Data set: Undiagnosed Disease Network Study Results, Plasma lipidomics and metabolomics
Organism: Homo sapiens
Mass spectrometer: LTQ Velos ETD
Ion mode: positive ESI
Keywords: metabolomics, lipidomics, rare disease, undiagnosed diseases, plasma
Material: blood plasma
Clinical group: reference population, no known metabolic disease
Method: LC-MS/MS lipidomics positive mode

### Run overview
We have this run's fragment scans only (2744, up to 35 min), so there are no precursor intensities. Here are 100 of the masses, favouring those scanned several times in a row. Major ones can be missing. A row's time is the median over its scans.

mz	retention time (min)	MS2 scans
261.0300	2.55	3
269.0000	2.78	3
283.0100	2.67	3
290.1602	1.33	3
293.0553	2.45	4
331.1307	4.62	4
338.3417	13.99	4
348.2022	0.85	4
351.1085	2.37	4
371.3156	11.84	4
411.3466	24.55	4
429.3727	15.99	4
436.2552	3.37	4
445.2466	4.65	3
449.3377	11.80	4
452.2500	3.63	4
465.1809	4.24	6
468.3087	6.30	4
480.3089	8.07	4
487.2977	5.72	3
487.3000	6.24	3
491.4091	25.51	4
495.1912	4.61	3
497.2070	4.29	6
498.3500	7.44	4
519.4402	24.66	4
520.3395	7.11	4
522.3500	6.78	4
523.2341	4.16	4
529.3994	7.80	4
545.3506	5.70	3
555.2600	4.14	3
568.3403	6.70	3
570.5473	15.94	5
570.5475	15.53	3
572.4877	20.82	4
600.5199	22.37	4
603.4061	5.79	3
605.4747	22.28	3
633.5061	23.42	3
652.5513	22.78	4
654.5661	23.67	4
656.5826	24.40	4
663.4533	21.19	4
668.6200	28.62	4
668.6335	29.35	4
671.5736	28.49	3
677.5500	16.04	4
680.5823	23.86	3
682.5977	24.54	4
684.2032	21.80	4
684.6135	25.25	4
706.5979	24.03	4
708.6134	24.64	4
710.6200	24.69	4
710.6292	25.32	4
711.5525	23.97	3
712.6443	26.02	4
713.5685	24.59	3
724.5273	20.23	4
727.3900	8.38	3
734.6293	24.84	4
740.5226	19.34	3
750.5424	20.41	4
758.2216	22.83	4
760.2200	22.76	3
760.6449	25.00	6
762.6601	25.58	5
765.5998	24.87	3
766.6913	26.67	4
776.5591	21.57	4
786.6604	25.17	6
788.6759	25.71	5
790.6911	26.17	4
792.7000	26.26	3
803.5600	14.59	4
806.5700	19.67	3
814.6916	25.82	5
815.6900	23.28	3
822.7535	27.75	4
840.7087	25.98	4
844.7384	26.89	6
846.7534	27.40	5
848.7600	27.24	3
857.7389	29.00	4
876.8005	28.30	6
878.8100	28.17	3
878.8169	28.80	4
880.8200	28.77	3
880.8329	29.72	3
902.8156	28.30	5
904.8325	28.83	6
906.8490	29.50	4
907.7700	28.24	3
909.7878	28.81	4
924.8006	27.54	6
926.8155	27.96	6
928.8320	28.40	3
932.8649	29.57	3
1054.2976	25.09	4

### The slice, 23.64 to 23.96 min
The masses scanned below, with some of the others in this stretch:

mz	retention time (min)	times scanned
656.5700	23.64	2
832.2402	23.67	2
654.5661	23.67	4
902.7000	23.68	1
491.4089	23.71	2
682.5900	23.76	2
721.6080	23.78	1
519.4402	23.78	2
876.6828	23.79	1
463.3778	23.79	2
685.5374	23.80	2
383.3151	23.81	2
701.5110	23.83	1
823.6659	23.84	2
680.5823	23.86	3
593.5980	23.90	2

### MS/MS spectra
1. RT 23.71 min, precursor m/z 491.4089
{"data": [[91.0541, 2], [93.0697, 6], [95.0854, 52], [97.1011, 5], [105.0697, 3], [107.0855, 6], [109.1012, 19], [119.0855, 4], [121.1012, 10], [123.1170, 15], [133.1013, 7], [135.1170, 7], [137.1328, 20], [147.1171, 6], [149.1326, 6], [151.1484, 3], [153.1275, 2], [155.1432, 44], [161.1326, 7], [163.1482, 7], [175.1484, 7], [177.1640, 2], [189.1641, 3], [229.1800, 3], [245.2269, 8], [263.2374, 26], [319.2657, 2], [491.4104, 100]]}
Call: Composition C31H55O4+; not identified further. Likely class: Glycerolipids.
Assigned peaks:
- 91.0541 C7H7+
- 93.0697 C7H9+
- 95.0854 C7H11+
- 97.1011 C7H13+
- 105.0697 C8H9+
- 107.0855 C8H11+
- 109.1012 C8H13+
- 119.0855 C9H11+
- 121.1012 C9H13+
- 123.1170 C9H15+
- 133.1013 C10H13+
- 135.1170 C10H15+
- 137.1328 C10H17+
- 147.1171 C11H15+
- 149.1326 C11H17+
- 151.1484 C11H19+
- 155.1432 C10H19O+
- 161.1326 C12H17+
- 163.1482 C12H19+
- 175.1484 C13H19+
- 177.1640 C13H21+
- 189.1641 C14H21+
- 229.1800 C13H25O3+
- 245.2269 C18H29+
- 263.2374 C18H31O+
- 491.4104 C31H55O4+ (precursor)

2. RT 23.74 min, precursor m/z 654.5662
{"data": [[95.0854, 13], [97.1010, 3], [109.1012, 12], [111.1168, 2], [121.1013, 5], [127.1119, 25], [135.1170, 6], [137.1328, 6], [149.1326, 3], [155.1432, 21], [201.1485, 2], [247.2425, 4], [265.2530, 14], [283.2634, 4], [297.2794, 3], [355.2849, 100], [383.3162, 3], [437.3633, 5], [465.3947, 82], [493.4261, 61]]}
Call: triacylglycerol; TG 36:1; C39H72O6; [M+NH4]+. Only the total of carbons and double bonds is known.
Assigned peaks:
- 95.0854 C7H11+
- 109.1012 C8H13+
- 121.1013 C9H13+
- 127.1119 C8H15O+
- 135.1170 C10H15+
- 137.1328 C10H17+
- 155.1432 C10H19O+
- 265.2530 C18H33O+
- 355.2849 C21H39O4+
- 437.3633 C27H49O4+
- 465.3947 C29H53O4+
- 493.4261 C31H57O4+

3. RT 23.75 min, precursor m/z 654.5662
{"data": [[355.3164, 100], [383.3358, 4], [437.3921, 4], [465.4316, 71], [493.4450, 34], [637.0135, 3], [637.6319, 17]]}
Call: Composition C39H76NO6+; not identified further. A better scan would help confirm this. Some main peaks are unassigned, so the spectrum may be mixed.

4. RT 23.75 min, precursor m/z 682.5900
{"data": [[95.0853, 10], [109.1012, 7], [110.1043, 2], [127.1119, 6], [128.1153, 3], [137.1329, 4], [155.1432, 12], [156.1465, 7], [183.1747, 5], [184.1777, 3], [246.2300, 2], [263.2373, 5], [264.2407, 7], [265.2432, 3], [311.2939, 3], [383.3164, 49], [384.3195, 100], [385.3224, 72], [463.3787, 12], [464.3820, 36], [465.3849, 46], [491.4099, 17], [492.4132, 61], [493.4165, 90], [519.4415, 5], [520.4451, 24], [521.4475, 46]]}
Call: Fragments with one fitting formula: 155.1432 C10H19O+, 127.1119 C8H15O+, 109.1012 C8H13+, 95.0853 C7H11+. No confident formula. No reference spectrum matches.

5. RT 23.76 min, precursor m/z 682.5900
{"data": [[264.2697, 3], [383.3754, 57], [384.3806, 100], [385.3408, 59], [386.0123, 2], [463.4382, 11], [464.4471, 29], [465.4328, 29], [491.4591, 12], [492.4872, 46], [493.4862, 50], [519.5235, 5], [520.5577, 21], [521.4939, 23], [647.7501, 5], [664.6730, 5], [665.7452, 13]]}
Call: Tentative composition C41H78NO6+. The selected precursor is its M+2 isotope peak.

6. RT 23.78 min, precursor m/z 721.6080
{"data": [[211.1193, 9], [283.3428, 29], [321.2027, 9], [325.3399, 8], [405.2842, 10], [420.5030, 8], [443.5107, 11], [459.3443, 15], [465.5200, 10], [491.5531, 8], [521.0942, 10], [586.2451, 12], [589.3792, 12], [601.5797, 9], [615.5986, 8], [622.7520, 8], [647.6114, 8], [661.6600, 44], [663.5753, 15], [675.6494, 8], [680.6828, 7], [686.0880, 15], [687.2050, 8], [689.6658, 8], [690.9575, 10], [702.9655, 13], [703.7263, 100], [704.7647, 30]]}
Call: Composition C43H81N2O6+; not identified further. This ion alone may not settle the call.

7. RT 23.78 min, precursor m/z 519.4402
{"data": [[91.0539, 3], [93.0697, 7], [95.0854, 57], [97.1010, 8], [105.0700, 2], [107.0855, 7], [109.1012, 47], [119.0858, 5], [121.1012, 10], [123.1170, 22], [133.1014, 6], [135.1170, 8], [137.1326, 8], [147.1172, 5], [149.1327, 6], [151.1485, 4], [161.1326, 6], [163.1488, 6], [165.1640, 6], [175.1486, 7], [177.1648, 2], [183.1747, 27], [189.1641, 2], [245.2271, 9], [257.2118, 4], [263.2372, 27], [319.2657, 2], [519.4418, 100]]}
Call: C33H59O4+; most likely C33H60O5 as [M+H-H2O]+. No structure assigned. Likely class: Glycerolipids.
Assigned peaks:
- 91.0539 C7H7+
- 93.0697 C7H9+
- 95.0854 C7H11+
- 97.1010 C7H13+
- 107.0855 C8H11+
- 109.1012 C8H13+
- 119.0858 C9H11+
- 121.1012 C9H13+
- 123.1170 C9H15+
- 133.1014 C10H13+
- 135.1170 C10H15+
- 137.1326 C10H17+
- 147.1172 C11H15+
- 149.1327 C11H17+
- 151.1485 C11H19+
- 161.1326 C12H17+
- 163.1488 C12H19+
- 165.1640 C12H21+
- 175.1486 C13H19+
- 183.1747 C12H23O+
- 189.1641 C14H21+
- 245.2271 C18H29+
- 257.2118 C15H29O3+
- 263.2372 C18H31O+
- 519.4418 C33H59O4+ (precursor)

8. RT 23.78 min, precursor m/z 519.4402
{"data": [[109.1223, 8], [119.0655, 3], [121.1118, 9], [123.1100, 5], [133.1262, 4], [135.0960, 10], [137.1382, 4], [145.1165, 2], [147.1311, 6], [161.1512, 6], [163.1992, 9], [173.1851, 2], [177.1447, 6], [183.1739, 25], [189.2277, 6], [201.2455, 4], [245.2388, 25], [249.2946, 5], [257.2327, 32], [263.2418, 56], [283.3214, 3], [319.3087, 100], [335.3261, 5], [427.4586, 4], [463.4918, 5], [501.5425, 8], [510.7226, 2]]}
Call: Tentative composition C33H59O4+.

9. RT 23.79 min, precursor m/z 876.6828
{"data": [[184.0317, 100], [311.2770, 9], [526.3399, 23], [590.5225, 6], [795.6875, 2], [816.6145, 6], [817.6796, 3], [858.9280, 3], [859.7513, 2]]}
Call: A weak lead: PC O-44:6, C52H94NO7P, [M+H]+. A better scan would help confirm this.
Assigned peaks:
- 526.3399 C29H51O6P+•

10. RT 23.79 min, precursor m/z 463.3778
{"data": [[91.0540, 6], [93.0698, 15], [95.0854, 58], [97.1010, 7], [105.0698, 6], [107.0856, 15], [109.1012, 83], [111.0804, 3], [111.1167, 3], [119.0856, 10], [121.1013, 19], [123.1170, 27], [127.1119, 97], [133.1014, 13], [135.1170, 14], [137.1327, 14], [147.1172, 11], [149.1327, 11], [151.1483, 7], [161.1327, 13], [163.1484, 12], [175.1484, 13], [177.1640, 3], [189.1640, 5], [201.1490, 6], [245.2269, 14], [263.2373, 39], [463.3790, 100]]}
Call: Tentative composition C29H51O4+.
Assigned peaks:
- 91.0540 C7H7+
- 93.0698 C7H9+
- 95.0854 C7H11+
- 97.1010 C7H13+
- 105.0698 C8H9+
- 107.0856 C8H11+
- 109.1012 C8H13+
- 119.0856 C9H11+
- 121.1013 C9H13+
- 123.1170 C9H15+
- 127.1119 C8H15O+
- 133.1014 C10H13+
- 135.1170 C10H15+
- 137.1327 C10H17+
- 147.1172 C11H15+
- 149.1327 C11H17+
- 151.1483 C11H19+
- 161.1327 C12H17+
- 163.1484 C12H19+
- 175.1484 C13H19+
- 189.1640 C14H21+
- 201.1490 C11H21O3+
- 245.2269 C18H29+
- 263.2373 C18H31O+
- 463.3790 C29H51O4+ (precursor)

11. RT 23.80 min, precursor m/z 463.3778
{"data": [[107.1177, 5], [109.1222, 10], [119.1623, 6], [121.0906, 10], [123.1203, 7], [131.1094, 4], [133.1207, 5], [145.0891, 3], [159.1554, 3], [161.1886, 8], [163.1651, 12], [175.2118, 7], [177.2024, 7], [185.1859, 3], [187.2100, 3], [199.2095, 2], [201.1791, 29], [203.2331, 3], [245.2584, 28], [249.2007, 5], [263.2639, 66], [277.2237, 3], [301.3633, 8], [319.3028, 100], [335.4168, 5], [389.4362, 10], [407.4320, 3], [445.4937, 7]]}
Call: Composition C29H51O4+; not identified further. A better scan would help confirm this.

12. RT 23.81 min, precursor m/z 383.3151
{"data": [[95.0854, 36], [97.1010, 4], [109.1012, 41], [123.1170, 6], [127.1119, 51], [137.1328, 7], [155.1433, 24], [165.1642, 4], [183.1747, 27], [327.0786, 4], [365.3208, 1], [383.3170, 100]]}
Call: Composition C23H43O4+; not identified further. Likely class: Glycerolipids.
Assigned peaks:
- 95.0854 C7H11+
- 97.1010 C7H13+
- 109.1012 C8H13+
- 123.1170 C9H15+
- 127.1119 C8H15O+
- 137.1328 C10H17+
- 155.1433 C10H19O+
- 165.1642 C12H21+
- 183.1747 C12H23O+
- 383.3170 C23H43O4+ (precursor)

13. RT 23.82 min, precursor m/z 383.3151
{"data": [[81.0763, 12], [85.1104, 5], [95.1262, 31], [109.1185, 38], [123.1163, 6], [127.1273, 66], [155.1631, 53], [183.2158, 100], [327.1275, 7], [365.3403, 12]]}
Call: Composition C23H43O4+; not identified further. A better scan would help confirm this.

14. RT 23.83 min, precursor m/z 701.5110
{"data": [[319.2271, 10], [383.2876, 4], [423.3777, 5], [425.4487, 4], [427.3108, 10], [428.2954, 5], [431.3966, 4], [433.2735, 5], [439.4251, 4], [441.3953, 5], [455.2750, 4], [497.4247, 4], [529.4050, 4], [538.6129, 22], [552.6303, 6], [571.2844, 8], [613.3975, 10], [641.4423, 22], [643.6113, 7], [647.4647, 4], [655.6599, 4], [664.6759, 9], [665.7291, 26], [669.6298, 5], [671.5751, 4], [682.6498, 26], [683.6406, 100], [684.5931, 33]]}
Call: Tentative composition C41H74KO6+. This ion alone may not settle the call.

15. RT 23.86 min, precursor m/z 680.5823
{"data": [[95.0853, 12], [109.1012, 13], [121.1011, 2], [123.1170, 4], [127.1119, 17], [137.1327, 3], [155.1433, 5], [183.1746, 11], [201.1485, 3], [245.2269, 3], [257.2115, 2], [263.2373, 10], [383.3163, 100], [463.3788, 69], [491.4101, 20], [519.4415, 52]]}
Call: triacylglycerol; TG 38:2; C41H74O6; [M+NH4]+.
Assigned peaks:
- 95.0853 C7H11+
- 109.1012 C8H13+
- 123.1170 C9H15+
- 127.1119 C8H15O+
- 155.1433 C10H19O+
- 183.1746 C12H23O+
- 263.2373 C18H31O+
- 383.3163 C23H43O4+
- 463.3788 C29H51O4+
- 491.4101 C31H55O4+
- 519.4415 C33H59O4+

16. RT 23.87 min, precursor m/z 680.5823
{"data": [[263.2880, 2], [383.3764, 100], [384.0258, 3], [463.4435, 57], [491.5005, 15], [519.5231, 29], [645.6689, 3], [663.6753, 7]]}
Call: Tentative composition C41H78NO6+. A better scan would help confirm this.

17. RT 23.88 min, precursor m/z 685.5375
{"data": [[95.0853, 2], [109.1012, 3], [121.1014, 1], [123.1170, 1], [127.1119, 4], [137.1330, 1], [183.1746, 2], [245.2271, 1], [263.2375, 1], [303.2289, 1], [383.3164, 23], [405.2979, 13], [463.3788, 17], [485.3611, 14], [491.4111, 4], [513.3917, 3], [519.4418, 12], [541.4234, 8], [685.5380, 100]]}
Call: Appears at about the same time as scan 15, and the two masses fit one molecule, C41H74O6, as [M+NH4]+ there and [M+Na]+ here. So this ion is probably C41H74NaO6+.
Assigned peaks:
- 95.0853 C7H11+
- 109.1012 C8H13+
- 123.1170 C9H15+
- 127.1119 C8H15O+
- 183.1746 C12H23O+
- 263.2375 C18H31O+
- 303.2289 C18H32NaO2+
- 383.3164 C23H43O4+
- 405.2979 C23H42NaO4+
- 463.3788 C29H51O4+
- 485.3611 C29H50NaO4+
- 491.4111 C31H55O4+
- 513.3917 C31H54NaO4+
- 519.4418 C33H59O4+
- 541.4234 C33H58NaO4+
- 685.5380 C41H74NaO6+ (precursor)

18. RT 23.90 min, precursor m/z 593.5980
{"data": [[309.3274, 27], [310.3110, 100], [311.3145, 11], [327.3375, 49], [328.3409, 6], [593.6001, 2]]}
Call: [M+H]+ of C38H76N2O2; probably CCCCCCCCCCCCCCCCCC(=O)NCCNC(=O)CCCCCCCCCCCCCCCCC or a near isomer. Likely class: Fatty Acyls.
Assigned peaks:
- 309.3274 C20H41N2+
- 310.3110 C20H40NO+
- 327.3375 C20H43N2O+
- 593.6001 C38H77N2O2+ (precursor)

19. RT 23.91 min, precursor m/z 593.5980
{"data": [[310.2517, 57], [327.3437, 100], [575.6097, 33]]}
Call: Tentative composition C38H77N2O2+. Some main peaks are unassigned, so the spectrum may be mixed.

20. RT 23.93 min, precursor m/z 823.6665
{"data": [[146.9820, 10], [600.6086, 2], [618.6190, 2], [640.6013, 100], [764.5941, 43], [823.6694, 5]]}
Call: C46H93N2NaO6P+; most likely C46H93N2O6P as [M+Na]+. No structure assigned. Likely class: Sphingolipids.
Assigned peaks:
- 146.9820 C2H5NaO4P+
- 764.5941 C43H84NNaO6P+ (C3H9N lost)
- 823.6694 C46H93N2NaO6P+ (precursor)

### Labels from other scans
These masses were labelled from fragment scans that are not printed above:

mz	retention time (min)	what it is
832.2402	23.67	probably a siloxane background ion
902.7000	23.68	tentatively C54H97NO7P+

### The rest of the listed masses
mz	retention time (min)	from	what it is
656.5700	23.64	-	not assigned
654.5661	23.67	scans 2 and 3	TG 36:1, C39H72O6 [M+NH4]+
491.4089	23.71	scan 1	C31H55O4+
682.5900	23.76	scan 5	perhaps an isotope peak of C41H78NO6+
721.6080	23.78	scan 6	probably C43H81N2O6+
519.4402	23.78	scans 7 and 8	probably C33H60O5 [M+H-H2O]+
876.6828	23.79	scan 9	tentatively PC O-44:6, C52H94NO7P [M+H]+
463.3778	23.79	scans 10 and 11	tentatively C29H51O4+
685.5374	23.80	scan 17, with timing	probably [M+Na]+ of the molecule that gives 680.5823 (TG 38:2)
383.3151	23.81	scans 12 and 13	C23H43O4+
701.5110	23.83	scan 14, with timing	probably [M+K]+ of the molecule that gives 680.5823 (TG 38:2)
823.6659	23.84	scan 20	probably C46H93N2O6P [M+Na]+
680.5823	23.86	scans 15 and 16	TG 38:2, C41H74O6 [M+NH4]+
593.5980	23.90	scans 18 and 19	likely CCCCCCCCCCCCCCCCCC(=O)NCCNC(=O)CCCCCCCCCCCCCCCCC or an isomer, C38H76N2O2 [M+H]+, usually a lab contaminant

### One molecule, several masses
- At 23.86 min, 3 masses probably come from one molecule, TG 38:2 (C41H74O6): 680.5823 [M+NH4]+, 685.5374 [M+Na]+ and 701.5110 [M+K]+.